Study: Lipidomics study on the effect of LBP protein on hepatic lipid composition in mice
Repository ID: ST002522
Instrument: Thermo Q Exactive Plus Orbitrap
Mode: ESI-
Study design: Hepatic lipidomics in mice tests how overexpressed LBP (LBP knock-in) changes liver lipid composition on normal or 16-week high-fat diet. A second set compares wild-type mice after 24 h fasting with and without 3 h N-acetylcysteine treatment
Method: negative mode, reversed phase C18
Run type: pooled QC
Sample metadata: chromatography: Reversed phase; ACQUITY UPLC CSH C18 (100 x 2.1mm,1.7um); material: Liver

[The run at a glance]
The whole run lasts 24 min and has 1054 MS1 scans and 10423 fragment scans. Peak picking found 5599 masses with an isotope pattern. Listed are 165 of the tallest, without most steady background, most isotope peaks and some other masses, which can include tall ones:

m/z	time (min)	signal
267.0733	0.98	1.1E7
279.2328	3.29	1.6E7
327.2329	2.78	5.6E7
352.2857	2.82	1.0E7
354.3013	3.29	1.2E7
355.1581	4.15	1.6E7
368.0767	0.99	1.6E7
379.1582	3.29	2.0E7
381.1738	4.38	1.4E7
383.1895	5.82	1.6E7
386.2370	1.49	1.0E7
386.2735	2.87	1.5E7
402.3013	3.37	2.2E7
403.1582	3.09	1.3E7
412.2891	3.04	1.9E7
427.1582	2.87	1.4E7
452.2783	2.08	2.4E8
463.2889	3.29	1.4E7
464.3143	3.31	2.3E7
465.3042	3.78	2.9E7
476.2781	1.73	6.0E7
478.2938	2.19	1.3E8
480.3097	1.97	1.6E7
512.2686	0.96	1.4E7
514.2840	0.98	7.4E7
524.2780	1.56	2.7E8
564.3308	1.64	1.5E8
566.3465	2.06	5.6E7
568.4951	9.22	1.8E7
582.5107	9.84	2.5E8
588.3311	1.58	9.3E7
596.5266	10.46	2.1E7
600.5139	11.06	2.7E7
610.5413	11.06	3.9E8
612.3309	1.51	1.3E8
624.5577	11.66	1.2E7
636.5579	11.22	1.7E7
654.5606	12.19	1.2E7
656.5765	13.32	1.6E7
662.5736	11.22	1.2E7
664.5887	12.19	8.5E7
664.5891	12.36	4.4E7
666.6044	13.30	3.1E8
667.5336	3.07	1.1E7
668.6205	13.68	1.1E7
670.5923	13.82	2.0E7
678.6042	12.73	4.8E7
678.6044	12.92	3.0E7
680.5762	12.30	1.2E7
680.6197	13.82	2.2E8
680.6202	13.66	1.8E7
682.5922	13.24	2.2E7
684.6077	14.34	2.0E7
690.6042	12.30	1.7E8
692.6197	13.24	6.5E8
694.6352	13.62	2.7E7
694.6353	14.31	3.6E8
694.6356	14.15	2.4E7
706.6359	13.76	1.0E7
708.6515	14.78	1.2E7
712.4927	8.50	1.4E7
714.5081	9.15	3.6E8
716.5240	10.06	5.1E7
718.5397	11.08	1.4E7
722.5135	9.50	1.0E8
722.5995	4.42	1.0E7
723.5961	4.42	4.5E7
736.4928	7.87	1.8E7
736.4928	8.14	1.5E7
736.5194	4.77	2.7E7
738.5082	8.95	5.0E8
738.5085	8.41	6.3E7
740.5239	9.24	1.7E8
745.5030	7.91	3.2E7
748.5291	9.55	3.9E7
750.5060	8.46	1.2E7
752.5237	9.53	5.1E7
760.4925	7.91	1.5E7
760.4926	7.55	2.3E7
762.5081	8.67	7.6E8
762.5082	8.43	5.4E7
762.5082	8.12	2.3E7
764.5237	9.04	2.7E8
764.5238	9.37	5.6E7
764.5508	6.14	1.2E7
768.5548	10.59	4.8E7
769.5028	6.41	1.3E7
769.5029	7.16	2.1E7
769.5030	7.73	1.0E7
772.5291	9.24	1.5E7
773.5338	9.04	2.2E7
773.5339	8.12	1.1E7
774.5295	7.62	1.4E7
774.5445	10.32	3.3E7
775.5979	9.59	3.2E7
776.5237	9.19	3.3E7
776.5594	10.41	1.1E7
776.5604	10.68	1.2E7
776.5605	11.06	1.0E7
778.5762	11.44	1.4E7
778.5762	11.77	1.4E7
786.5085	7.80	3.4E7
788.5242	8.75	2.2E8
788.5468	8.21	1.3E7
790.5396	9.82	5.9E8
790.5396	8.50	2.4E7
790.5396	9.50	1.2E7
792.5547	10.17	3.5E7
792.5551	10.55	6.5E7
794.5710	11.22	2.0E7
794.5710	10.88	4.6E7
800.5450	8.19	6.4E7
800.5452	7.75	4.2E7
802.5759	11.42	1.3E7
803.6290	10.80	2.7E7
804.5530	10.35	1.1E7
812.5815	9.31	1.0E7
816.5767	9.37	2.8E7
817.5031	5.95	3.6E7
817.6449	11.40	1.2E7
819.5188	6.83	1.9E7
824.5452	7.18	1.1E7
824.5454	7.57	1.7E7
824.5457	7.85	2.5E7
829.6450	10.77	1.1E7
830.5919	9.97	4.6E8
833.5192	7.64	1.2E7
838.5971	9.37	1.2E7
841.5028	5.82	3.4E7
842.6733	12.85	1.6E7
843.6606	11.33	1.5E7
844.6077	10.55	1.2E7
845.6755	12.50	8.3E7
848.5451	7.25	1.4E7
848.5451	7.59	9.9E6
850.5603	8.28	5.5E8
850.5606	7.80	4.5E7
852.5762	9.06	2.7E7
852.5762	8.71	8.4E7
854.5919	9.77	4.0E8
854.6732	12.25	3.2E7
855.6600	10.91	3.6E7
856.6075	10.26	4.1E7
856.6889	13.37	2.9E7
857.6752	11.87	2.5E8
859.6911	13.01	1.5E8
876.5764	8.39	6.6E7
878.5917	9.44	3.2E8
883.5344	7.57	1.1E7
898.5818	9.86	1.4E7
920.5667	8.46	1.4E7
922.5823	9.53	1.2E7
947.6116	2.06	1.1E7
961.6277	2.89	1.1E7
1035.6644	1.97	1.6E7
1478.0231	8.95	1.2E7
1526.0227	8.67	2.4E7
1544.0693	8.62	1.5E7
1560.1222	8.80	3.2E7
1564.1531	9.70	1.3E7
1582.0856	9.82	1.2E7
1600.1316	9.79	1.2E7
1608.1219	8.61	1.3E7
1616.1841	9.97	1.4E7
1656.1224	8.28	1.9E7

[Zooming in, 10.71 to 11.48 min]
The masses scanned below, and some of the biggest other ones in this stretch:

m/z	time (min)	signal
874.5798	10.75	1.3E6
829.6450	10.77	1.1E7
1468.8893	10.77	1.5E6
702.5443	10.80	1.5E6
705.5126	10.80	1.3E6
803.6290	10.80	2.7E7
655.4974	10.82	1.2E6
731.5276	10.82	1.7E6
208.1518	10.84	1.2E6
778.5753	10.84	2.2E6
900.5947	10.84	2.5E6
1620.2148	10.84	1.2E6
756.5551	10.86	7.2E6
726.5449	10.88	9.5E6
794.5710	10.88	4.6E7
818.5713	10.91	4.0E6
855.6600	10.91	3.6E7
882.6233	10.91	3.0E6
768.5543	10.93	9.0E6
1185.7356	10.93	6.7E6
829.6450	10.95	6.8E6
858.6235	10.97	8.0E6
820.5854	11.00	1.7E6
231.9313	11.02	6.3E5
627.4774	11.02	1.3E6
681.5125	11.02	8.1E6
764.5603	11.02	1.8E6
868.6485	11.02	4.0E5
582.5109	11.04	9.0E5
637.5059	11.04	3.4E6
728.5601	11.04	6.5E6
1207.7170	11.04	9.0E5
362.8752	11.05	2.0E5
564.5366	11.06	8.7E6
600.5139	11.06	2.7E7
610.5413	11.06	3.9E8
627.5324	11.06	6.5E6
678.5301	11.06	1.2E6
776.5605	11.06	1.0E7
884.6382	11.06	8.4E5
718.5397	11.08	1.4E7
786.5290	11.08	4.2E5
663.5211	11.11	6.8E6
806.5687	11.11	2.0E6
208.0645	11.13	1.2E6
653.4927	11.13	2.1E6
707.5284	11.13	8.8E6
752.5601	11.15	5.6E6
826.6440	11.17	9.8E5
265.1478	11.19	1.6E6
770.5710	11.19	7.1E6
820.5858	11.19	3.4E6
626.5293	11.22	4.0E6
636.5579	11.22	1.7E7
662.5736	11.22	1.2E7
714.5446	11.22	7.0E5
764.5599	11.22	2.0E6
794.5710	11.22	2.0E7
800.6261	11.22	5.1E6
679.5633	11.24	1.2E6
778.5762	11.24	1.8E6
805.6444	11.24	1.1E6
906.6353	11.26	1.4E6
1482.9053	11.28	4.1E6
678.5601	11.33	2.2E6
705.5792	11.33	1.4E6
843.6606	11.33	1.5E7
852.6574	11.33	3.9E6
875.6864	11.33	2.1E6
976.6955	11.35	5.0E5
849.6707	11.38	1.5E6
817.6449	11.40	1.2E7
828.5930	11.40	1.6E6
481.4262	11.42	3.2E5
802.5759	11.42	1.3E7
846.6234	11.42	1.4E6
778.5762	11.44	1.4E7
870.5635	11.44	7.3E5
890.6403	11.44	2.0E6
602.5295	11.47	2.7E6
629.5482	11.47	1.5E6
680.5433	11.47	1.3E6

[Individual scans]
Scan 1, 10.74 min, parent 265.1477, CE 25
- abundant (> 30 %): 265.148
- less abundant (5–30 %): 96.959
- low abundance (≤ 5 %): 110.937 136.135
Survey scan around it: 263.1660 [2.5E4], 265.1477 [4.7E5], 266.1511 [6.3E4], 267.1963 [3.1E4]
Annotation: Ion formula C12H25O4S-; adduct and structure open. A better scan would help confirm this.

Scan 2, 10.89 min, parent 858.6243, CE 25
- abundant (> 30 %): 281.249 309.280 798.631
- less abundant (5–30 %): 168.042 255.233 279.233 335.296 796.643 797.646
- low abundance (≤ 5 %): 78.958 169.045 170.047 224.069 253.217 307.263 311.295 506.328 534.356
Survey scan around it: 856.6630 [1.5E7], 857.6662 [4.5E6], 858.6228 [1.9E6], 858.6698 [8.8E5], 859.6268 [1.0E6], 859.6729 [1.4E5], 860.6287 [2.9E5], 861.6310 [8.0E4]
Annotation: Ion formula C47H89NO10P-; adduct and structure open.

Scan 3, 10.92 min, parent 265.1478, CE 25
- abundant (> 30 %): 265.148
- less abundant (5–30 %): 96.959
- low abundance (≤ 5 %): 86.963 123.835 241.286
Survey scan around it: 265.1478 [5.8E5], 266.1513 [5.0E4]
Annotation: Best ion formula, uncertain: C12H25O4S-.

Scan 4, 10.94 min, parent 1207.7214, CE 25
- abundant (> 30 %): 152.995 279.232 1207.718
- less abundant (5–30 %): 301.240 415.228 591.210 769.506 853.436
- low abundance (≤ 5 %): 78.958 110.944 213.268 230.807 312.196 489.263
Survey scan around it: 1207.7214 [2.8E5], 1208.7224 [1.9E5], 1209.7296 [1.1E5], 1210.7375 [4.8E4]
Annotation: Best ion formula, uncertain: C63H110NaO16P2-. Another ion of the same compound would help confirm this.
Peak assignments: 1207.718 = C63H110NaO16P2- precursor | 415.228 = C28H31O3- | 279.232 = C18H31O2-

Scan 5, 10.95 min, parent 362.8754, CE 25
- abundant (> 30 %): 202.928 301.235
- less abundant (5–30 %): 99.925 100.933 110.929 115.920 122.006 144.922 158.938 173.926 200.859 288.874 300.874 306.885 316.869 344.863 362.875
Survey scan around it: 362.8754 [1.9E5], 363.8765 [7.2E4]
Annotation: Likely inorganic or metal-containing ion.

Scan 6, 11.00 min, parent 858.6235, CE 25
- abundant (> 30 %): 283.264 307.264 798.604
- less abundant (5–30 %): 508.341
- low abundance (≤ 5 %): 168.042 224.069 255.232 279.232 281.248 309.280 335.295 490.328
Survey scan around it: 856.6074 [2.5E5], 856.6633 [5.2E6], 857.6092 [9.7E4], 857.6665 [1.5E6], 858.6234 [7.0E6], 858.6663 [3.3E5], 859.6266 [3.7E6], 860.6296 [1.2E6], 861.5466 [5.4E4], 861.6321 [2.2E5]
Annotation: PC 18:0_20:2, C46H88NO8P, [M+HCOO]-; phosphatidylcholine by its class-specific fragments.
Peak assignments: 508.341 = C25H51NO7P- | 307.264 = C20H35O2- | 283.264 = C18H35O2-

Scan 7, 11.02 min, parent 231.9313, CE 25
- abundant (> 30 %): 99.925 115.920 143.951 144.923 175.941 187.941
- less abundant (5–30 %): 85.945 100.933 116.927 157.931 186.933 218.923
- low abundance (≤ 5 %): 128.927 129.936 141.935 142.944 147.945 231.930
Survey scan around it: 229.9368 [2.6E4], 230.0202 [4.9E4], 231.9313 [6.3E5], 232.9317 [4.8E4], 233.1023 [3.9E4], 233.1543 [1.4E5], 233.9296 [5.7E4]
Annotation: Likely inorganic or metal-containing ion.

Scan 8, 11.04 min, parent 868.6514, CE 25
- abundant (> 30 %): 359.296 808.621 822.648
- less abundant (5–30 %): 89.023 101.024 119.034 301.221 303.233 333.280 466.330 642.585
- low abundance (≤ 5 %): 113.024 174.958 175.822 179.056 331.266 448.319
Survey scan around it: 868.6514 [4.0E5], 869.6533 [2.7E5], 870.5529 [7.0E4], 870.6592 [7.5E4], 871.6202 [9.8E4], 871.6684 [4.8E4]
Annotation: Ion formula C49H90NO11-; adduct and structure open. A better scan would help confirm this.

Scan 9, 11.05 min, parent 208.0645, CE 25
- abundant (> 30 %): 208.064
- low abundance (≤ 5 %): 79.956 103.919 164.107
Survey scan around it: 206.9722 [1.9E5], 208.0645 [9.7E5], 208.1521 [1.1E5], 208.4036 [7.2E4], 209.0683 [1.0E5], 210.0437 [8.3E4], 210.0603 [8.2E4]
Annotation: Best ion formula, uncertain: C7H14NO4S-. A better scan would help confirm this.

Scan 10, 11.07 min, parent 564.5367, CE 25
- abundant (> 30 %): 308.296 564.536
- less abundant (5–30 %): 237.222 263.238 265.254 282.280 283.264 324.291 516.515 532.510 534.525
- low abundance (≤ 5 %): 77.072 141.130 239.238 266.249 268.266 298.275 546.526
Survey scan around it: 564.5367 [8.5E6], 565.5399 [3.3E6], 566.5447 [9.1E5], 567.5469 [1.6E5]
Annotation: [M-H]- of Cer 36:1;O2, C36H71NO3; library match, given at the level the spectrum supports.
Peak assignments: 564.536 = C36H70NO3- precursor | 534.525 = C35H68NO2- loss of CH2O | 532.510 = C35H66NO2- loss of CH4O | 324.291 = C20H38NO2- | 308.296 = C20H38NO- | 283.264 = C18H35O2- | 282.280 = C18H36NO- | 265.254 = C18H33O- | 263.238 = C18H31O- | 237.222 = C16H29O-

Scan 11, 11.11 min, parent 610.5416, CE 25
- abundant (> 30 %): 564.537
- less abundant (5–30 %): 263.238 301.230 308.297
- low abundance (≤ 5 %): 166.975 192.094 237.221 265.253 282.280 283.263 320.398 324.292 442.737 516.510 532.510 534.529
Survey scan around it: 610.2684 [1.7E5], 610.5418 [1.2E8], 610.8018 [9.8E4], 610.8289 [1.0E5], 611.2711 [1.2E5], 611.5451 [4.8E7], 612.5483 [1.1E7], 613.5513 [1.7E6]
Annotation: Elutes with scan 10, and the two masses fit one molecule, C36H71NO3, as [M-H]- there and [M+HCOO]- here. That would make the ion C37H72NO5-.
Peak assignments: 564.537 = C36H70NO3- loss of CH2O2 | 532.510 = C35H66NO2- loss of C2H6O3 | 308.297 = C20H38NO- | 282.280 = C18H36NO- | 263.238 = C18H31O-

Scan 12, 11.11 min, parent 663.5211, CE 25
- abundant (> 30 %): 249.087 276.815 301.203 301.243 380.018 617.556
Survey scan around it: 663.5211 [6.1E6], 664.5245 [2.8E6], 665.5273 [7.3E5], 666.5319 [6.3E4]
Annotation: Best ion formula, uncertain: C40H71O7-. Some main peaks are unassigned, so the spectrum may be mixed.

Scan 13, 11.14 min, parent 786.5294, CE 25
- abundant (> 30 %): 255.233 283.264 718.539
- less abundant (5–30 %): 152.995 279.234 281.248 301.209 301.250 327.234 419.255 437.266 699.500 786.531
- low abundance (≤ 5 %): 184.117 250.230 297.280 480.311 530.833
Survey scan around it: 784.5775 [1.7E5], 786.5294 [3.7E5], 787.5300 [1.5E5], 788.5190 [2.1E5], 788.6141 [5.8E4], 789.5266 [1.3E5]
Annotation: Level 3: PS 36:2 | C42H78NO10P | [M-H]-.
Peak assignments: 786.531 = C42H77NO10P- precursor | 297.280 = C19H37O2- | 283.264 = C18H35O2- | 281.248 = C18H33O2- | 255.233 = C16H31O2- | 152.995 = C3H6O5P-

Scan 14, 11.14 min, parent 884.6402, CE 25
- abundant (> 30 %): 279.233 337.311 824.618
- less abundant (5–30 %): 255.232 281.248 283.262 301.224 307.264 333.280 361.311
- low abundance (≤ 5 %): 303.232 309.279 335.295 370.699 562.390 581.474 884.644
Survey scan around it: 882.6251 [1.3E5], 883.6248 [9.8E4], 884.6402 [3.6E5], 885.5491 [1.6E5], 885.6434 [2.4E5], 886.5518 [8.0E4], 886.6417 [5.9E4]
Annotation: Level 3: PC 18:2_22:1 | C48H90NO8P | [M+HCOO]-.
Peak assignments: 884.644 = C49H91NO10P- precursor | 824.618 = C47H87NO8P- loss of C2H4O2 | 361.311 = C24H41O2- | 337.311 = C22H41O2- | 335.295 = C22H39O2- | 333.280 = C22H37O2- | 307.264 = C20H35O2- | 281.248 = C18H33O2- | 279.233 = C18H31O2- | 255.232 = C16H31O2-

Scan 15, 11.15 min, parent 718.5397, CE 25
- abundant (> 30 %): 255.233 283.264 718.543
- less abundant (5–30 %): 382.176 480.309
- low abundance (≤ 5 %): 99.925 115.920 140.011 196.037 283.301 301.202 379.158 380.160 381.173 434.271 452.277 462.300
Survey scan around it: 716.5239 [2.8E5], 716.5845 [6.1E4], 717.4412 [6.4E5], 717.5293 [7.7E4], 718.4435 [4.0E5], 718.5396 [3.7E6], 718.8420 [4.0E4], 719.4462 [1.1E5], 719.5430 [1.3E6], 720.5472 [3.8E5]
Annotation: Fragments are those of a phosphatidylethanolamine. Mass fits PE 16:0_18:0, C39H78NO8P, as [M-H]-.
Peak assignments: 718.543 = C39H77NO8P- precursor | 480.309 = C23H47NO7P- | 283.264 = C18H35O2- | 255.233 = C16H31O2-

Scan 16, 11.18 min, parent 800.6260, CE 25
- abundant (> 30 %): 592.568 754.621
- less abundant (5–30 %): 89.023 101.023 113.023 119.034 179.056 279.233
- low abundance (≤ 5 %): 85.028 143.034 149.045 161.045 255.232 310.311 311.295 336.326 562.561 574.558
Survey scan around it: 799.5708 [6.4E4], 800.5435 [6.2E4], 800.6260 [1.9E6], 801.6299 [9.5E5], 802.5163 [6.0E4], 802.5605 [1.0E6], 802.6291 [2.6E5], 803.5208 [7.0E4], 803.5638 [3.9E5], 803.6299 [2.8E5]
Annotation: Ion formula C45H86NO10-; adduct and structure open.
Peak assignments: 754.621 = C44H84NO8- loss of CH2O2 | 592.568 = C38H74NO3- | 336.326 = C22H42NO- | 311.295 = C20H39O2- | 279.233 = C18H31O2- | 179.056 = C6H11O6- | 161.045 = C6H9O5- | 119.034 = C4H7O4- | 113.023 = C5H5O3- | 101.023 = C4H5O3-

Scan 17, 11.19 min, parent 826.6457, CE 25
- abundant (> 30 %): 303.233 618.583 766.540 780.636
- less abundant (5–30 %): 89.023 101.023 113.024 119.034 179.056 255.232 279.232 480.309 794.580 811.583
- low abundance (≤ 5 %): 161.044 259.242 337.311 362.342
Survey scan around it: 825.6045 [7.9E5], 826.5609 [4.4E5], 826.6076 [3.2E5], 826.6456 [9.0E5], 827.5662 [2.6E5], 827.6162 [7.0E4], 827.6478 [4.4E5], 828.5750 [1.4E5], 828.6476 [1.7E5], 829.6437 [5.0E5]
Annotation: C47H88NO10-; most likely C46H87NO8 as [M+HCOO]-. No structure assigned.
Peak assignments: 780.636 = C46H86NO8- loss of CH2O2 | 618.583 = C40H76NO3- | 337.311 = C22H41O2- | 303.233 = C20H31O2- | 279.232 = C18H31O2- | 255.232 = C16H31O2- | 179.056 = C6H11O6- | 119.034 = C4H7O4- | 113.024 = C5H5O3-

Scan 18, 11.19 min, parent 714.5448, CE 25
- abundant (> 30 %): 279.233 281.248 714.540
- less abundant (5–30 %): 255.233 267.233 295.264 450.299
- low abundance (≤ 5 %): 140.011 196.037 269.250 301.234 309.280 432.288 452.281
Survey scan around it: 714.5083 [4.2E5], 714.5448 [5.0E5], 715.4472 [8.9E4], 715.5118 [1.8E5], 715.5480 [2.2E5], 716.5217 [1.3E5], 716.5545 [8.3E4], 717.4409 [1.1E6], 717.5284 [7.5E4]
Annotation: C40H77NO7P-; most likely C40H78NO7P as [M-H]-. No structure assigned. Class: Glycerophospholipids.
Peak assignments: 714.540 = C40H77NO7P- precursor | 450.299 = C22H45NO6P- | 295.264 = C19H35O2- | 281.248 = C18H33O2- | 279.233 = C18H31O2- | 267.233 = C17H31O2- | 255.233 = C16H31O2-

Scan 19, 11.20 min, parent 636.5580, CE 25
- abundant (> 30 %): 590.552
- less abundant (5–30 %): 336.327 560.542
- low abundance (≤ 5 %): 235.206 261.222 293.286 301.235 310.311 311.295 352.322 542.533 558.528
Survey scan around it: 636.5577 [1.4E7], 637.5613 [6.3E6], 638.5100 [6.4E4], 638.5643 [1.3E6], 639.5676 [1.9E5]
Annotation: Ion formula C39H74NO5-; adduct and structure open.
Peak assignments: 590.552 = C38H72NO3- loss of CH2O2 | 560.542 = C37H70NO2- loss of C2H4O3 | 336.327 = C22H42NO- | 235.206 = C16H27O-

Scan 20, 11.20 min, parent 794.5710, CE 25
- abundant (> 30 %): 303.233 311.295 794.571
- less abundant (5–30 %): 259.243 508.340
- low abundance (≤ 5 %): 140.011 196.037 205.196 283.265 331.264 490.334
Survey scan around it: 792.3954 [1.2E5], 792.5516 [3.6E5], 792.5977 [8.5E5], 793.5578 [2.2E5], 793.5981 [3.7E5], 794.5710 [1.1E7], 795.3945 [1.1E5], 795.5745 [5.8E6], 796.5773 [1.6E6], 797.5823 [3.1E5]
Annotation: Fragments are those of a phosphatidylethanolamine. Mass fits PE 20:0_20:4, C45H82NO8P, as [M-H]-. Double-bond positions are not determined.
Peak assignments: 794.571 = C45H81NO8P- precursor | 508.340 = C25H51NO7P- | 331.264 = C22H35O2- | 311.295 = C20H39O2- | 303.233 = C20H31O2- | 259.243 = C19H31-

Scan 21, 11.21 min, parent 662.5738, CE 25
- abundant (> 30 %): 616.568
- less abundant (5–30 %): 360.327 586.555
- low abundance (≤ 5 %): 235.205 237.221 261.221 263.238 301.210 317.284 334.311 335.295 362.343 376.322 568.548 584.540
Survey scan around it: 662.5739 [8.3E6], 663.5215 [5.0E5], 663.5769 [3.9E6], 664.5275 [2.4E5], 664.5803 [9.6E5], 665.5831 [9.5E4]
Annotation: Ion formula C41H76NO5-; adduct and structure open.
Peak assignments: 616.568 = C40H74NO3- loss of CH2O2 | 586.555 = C39H72NO2- loss of C2H4O3 | 360.327 = C24H42NO- | 237.221 = C16H29O-

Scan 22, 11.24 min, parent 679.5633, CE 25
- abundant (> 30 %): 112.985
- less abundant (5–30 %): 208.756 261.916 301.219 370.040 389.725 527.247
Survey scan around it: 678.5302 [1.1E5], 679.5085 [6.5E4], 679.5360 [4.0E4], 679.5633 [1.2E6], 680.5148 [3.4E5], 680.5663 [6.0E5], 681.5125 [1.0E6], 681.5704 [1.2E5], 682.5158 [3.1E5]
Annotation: Likely inorganic or metal-containing ion.

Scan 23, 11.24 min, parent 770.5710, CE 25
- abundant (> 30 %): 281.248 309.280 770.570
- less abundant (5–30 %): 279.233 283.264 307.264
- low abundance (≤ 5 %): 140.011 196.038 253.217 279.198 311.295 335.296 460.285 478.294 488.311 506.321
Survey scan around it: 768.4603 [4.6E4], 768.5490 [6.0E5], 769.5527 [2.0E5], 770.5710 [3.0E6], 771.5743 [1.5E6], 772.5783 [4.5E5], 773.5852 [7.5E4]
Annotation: Fragments are those of a phosphatidylethanolamine. Mass fits PE 18:1_20:1, C43H82NO8P, as [M-H]-. Chain lengths come from the fragments; sn-positions and double-bond positions are open.
Peak assignments: 770.570 = C43H81NO8P- precursor | 478.294 = C23H45NO7P- | 311.295 = C20H39O2- | 309.280 = C20H37O2- | 307.264 = C20H35O2- | 283.264 = C18H35O2- | 281.248 = C18H33O2- | 279.233 = C18H31O2-

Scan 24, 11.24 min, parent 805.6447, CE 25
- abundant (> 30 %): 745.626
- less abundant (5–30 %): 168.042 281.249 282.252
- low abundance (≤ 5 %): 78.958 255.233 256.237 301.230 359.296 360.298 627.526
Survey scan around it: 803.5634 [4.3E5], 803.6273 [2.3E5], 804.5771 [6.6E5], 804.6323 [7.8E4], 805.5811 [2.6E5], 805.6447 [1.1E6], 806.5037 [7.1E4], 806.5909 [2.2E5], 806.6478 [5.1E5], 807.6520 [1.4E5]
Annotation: SM 38:0;O2, C43H89N2O6P, [M+HCOO]-; sphingomyelin by its class-specific fragments. Sum composition; the individual chains are not resolved.
Peak assignments: 281.249 = C18H33O2- | 168.042 = C4H11NO4P-

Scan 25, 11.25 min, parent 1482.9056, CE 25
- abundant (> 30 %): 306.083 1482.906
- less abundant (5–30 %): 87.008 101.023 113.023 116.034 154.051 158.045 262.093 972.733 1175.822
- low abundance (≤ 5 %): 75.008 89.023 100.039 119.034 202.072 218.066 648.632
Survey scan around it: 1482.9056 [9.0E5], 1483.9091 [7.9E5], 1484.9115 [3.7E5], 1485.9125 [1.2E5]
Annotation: [M-H]- of C73H133N3O27; a weak lead is CCCCCCCCCCCCCC=CC(O)C(COC1OC(CO)C(OC2OC(CO)C(OC3OC(CO)C(O)C(O)C3NC(C)=O)C(OC3(C(=O)O)CC(O)C(NC(=O)CO)C(C(O)C(O)CO)O3)C2O)C(O)C1O)NC(=O)CCCCCCCCCCCCCCCCCCCCCCC or something close to it.
Peak assignments: 1482.906 = C73H132N3O27- precursor | 1175.822 = C60H119O21- | 306.083 = C11H16NO9- | 262.093 = C10H16NO7- | 218.066 = C8H12NO6- | 202.072 = C8H12NO5- | 158.045 = C6H8NO4- | 154.051 = C7H8NO3- | 119.034 = C4H7O4- | 116.034 = C4H6NO3- | 100.039 = C4H6NO2-
Structure candidates for C73H133N3O27 [M-H]-, most likely first: CCCCCCCCCCCCCC=CC(O)C(COC1OC(CO)C(OC2OC(CO)C(OC3OC(CO)C(O)C(O)C3NC(C)=O)C(OC3(C(=O)O)CC(O)C(NC(=O)CO)C(C(O)C(O)CO)O3)C2O)C(O)C1O)NC(=O)CCCCCCCCCCCCCCCCCCCCCCC: 0.18 | other: 0.82

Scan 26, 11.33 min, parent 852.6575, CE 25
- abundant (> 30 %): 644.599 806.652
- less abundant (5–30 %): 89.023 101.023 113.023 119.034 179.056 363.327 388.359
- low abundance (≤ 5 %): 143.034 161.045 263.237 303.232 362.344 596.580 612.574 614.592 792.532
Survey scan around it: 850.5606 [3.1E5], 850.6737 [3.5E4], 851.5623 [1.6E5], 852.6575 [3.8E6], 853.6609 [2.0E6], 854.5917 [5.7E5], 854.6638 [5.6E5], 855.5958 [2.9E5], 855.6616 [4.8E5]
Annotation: Ion formula C49H90NO10-; adduct and structure open.
Peak assignments: 806.652 = C48H88NO8- loss of CH2O2 | 644.599 = C42H78NO3- | 388.359 = C26H46NO- | 363.327 = C24H43O2- | 179.056 = C6H11O6- | 143.034 = C6H7O4- | 119.034 = C4H7O4- | 113.023 = C5H5O3-

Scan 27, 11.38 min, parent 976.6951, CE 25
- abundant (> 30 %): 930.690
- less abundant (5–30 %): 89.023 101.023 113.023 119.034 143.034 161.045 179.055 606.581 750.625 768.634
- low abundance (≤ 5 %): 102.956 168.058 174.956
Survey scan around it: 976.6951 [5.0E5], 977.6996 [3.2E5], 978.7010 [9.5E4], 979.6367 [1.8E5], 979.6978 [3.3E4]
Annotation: Ion formula C52H98NO15-; adduct and structure open. Class: Sphingolipids.
Peak assignments: 930.690 = C51H96NO13- loss of CH2O2 | 768.634 = C45H86NO8- | 750.625 = C45H84NO7- | 606.581 = C39H76NO3- | 179.055 = C6H11O6- | 161.045 = C6H9O5- | 143.034 = C6H7O4- | 119.034 = C4H7O4- | 113.023 = C5H5O3- | 101.023 = C4H5O3- | 89.023 = C3H5O3-

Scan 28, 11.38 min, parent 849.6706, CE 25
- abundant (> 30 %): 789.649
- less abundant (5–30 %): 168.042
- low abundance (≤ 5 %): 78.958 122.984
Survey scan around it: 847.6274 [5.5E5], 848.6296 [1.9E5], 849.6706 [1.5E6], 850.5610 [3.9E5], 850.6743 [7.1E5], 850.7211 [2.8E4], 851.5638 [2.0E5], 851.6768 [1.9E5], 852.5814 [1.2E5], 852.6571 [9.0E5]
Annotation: [M+HCOO]- of SM 40:0;O3, C45H93N2O7P.
Peak assignments: 789.649 = C44H90N2O7P- loss of C2H4O2 | 168.042 = C4H11NO4P-

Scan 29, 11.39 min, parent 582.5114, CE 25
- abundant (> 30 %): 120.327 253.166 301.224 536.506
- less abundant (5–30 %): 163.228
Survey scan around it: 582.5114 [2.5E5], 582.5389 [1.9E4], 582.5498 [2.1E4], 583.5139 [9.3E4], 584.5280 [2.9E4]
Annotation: Ion formula C35H68NO5-; adduct and structure open.

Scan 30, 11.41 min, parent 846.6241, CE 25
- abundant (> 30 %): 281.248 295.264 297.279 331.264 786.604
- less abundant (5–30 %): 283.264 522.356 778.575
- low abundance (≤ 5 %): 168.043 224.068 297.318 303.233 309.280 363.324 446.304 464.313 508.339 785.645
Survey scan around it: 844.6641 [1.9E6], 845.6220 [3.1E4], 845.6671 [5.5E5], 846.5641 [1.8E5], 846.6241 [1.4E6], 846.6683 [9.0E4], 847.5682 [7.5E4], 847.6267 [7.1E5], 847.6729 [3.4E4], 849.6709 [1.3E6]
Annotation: PC 37:1, C45H88NO8P, [M+HCOO]-; phosphatidylcholine by its class-specific fragments. Sum composition; the individual chains are not resolved.
Peak assignments: 778.575 = C45H81NO7P- | 522.356 = C26H53NO7P- | 331.264 = C22H35O2- | 297.279 = C19H37O2- | 295.264 = C19H35O2- | 283.264 = C18H35O2- | 281.248 = C18H33O2- | 168.043 = C4H11NO4P-

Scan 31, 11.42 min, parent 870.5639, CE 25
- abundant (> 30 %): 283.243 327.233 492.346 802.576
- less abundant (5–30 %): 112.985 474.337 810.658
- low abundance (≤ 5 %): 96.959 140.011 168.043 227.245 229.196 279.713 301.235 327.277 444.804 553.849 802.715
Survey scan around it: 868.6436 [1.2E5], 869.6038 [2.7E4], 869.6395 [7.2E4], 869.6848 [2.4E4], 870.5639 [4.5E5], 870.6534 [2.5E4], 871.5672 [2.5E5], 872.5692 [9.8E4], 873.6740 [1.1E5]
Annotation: A weak lead: PE O-42:7, C47H82NO7P, [M-H+HCOONa]-. Another ion of the same compound would help confirm this.
Peak assignments: 802.576 = C47H81NO7P- loss of CHNaO2 | 474.337 = C32H44NO2- | 327.233 = C22H31O2- | 283.243 = C21H31- | 229.196 = C17H25- | 112.985 = C2H2NaO4-

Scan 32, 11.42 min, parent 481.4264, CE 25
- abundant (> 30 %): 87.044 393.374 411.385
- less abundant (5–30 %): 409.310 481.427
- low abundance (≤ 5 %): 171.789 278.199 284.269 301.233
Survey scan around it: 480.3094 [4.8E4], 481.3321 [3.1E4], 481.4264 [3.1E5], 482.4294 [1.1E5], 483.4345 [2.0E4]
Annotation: Ion formula C30H57O4-; adduct and structure open.
Peak assignments: 481.427 = C30H57O4- precursor | 411.385 = C26H51O3- loss of C4H6O | 393.374 = C26H49O2- loss of C4H8O2

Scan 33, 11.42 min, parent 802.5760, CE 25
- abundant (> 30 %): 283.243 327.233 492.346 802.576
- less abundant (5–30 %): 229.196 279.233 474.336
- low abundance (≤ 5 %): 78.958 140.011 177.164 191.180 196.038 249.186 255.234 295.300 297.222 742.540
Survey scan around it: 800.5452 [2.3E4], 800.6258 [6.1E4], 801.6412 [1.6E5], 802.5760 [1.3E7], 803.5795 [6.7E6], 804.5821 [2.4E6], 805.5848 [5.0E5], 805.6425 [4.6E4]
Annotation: Elutes with scan 31, and together they fit one molecule, C47H82NO7P, as [M-H+HCOONa]- there and [M-H]- here. That would make the ion C47H81NO7P-.
Peak assignments: 802.576 = C47H81NO7P- precursor | 492.346 = C25H51NO6P- | 474.336 = C25H49NO5P- | 327.233 = C22H31O2- | 283.243 = C21H31- | 279.233 = C18H31O2- | 229.196 = C17H25-

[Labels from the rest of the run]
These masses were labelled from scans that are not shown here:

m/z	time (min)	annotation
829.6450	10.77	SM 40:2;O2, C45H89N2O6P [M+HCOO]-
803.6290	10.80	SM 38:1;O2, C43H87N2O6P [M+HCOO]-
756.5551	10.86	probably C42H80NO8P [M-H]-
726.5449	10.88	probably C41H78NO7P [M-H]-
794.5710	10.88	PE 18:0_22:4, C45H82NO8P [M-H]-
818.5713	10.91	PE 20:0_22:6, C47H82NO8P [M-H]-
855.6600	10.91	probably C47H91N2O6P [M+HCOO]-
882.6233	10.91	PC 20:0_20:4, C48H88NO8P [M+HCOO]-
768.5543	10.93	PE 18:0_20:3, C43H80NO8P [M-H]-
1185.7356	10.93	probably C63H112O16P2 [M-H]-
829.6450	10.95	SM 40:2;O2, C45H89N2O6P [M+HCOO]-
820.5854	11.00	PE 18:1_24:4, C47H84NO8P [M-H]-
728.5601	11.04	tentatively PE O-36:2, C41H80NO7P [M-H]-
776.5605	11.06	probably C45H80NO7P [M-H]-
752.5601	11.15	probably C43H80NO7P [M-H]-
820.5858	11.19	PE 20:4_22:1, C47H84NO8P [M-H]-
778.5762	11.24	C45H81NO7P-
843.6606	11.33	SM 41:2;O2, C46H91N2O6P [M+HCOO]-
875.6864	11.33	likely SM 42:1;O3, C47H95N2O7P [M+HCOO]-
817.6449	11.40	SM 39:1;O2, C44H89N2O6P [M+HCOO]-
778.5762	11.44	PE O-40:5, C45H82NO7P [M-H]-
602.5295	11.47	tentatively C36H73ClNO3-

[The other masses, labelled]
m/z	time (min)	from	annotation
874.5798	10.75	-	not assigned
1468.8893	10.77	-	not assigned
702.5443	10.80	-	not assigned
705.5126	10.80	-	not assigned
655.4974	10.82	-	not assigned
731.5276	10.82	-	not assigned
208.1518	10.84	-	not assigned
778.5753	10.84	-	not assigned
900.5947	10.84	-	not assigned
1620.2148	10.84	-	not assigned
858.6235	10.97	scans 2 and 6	PC 18:0_20:2, C46H88NO8P [M+HCOO]-
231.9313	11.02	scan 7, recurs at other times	probably an inorganic or metal-containing ion (perhaps background, or a peak's tail)
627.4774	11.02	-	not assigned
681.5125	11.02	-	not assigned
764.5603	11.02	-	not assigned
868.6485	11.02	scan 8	probably C49H90NO11-
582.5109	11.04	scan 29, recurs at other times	probably C35H68NO5- (perhaps background, or a peak's tail)
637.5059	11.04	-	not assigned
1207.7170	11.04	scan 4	tentatively C63H110NaO16P2-
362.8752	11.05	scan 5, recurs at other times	probably an inorganic or metal-containing ion (perhaps background, or a peak's tail)
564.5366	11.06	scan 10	putatively Cer 36:1;O2, C36H71NO3 [M-H]-
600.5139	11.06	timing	probably [M+Cl]- of the molecule that gives 564.5366 (putatively Cer 36:1;O2)
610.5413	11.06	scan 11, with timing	probably [M+HCOO]- of the molecule that gives 564.5366 (putatively Cer 36:1;O2)
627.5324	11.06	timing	probably [M+NO3]- of the molecule that gives 564.5366 (putatively Cer 36:1;O2)
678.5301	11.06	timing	probably [M+CF3COO]- of the molecule that gives 564.5366 (putatively Cer 36:1;O2)
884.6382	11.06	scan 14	PC 18:2_22:1, C48H90NO8P [M+HCOO]-
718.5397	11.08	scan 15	PE 16:0_18:0, C39H78NO8P [M-H]-
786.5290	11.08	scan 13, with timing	PS 36:2, C42H78NO10P [M-H]-, though it may just be [M-H+HCOONa]- of the molecule that gives 718.5397 (PE 16:0_18:0)
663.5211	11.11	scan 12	tentatively C40H71O7- (the spectrum may be mixed)
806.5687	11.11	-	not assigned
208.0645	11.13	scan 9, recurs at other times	tentatively C7H14NO4S- (perhaps background, or a peak's tail)
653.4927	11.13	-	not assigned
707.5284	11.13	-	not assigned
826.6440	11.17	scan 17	probably C46H87NO8 [M+HCOO]-
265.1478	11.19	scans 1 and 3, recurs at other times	probably C12H25O4S- (perhaps background, or a peak's tail)
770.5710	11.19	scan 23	PE 18:1_20:1, C43H82NO8P [M-H]-
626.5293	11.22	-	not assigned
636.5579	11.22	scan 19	C39H74NO5-
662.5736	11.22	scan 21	C41H76NO5-
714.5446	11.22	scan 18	probably C40H78NO7P [M-H]-
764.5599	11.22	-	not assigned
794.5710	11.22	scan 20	PE 20:0_20:4, C45H82NO8P [M-H]-
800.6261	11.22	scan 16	C45H86NO10-
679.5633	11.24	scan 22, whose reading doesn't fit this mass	not assigned
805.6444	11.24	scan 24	SM 38:0;O2, C43H89N2O6P [M+HCOO]-
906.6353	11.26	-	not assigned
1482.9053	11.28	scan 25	tentatively CCCCCCCCCCCCCC=CC(O)C(COC1OC(CO)C(OC2OC(CO)C(OC3OC(CO)C(O)C(O)C3NC(C)=O)C(OC3(C(=O)O)CC(O)C(NC(=O)CO)C(C(O)C(O)CO)O3)C2O)C(O)C1O)NC(=O)CCCCCCCCCCCCCCCCCCCCCCC or an isomer, C73H133N3O27 [M-H]-
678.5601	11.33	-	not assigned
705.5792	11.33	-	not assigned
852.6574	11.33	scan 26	C49H90NO10-
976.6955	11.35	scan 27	C52H98NO15-
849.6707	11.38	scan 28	SM 40:0;O3, C45H93N2O7P [M+HCOO]-
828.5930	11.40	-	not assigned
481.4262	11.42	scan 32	C30H57O4-
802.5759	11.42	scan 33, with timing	probably [M-H]- of the molecule that gives 870.5635 (tentatively PE O-42:7)
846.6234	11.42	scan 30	PC 37:1, C45H88NO8P [M+HCOO]-
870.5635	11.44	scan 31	tentatively PE O-42:7, C47H82NO7P [M-H+HCOONa]-
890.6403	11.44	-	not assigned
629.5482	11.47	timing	probably [M+NO3]- of the molecule that gives 602.5295 (tentatively C36H73NO3)
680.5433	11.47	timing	probably [M+CF3COO]- of the molecule that gives 602.5295 (tentatively C36H73NO3)

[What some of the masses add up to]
- At 11.06 min, 5 masses probably come from one molecule, putatively Cer 36:1;O2 (C36H71NO3): 564.5366 [M-H]-, 610.5413 [M+HCOO]-, 600.5139 [M+Cl]-, 627.5324 [M+NO3]- and 678.5301 [M+CF3COO]-.
- At 11.44 min, 2 masses probably come from one molecule, tentatively PE O-42:7 (C47H82NO7P): 870.5635 [M-H+HCOONa]- and 802.5759 [M-H]-.
- At 11.47 min, 3 masses probably come from one molecule, C36H73NO3: 602.5295 [M+Cl]-, 629.5482 [M+NO3]- and 680.5433 [M+CF3COO]-.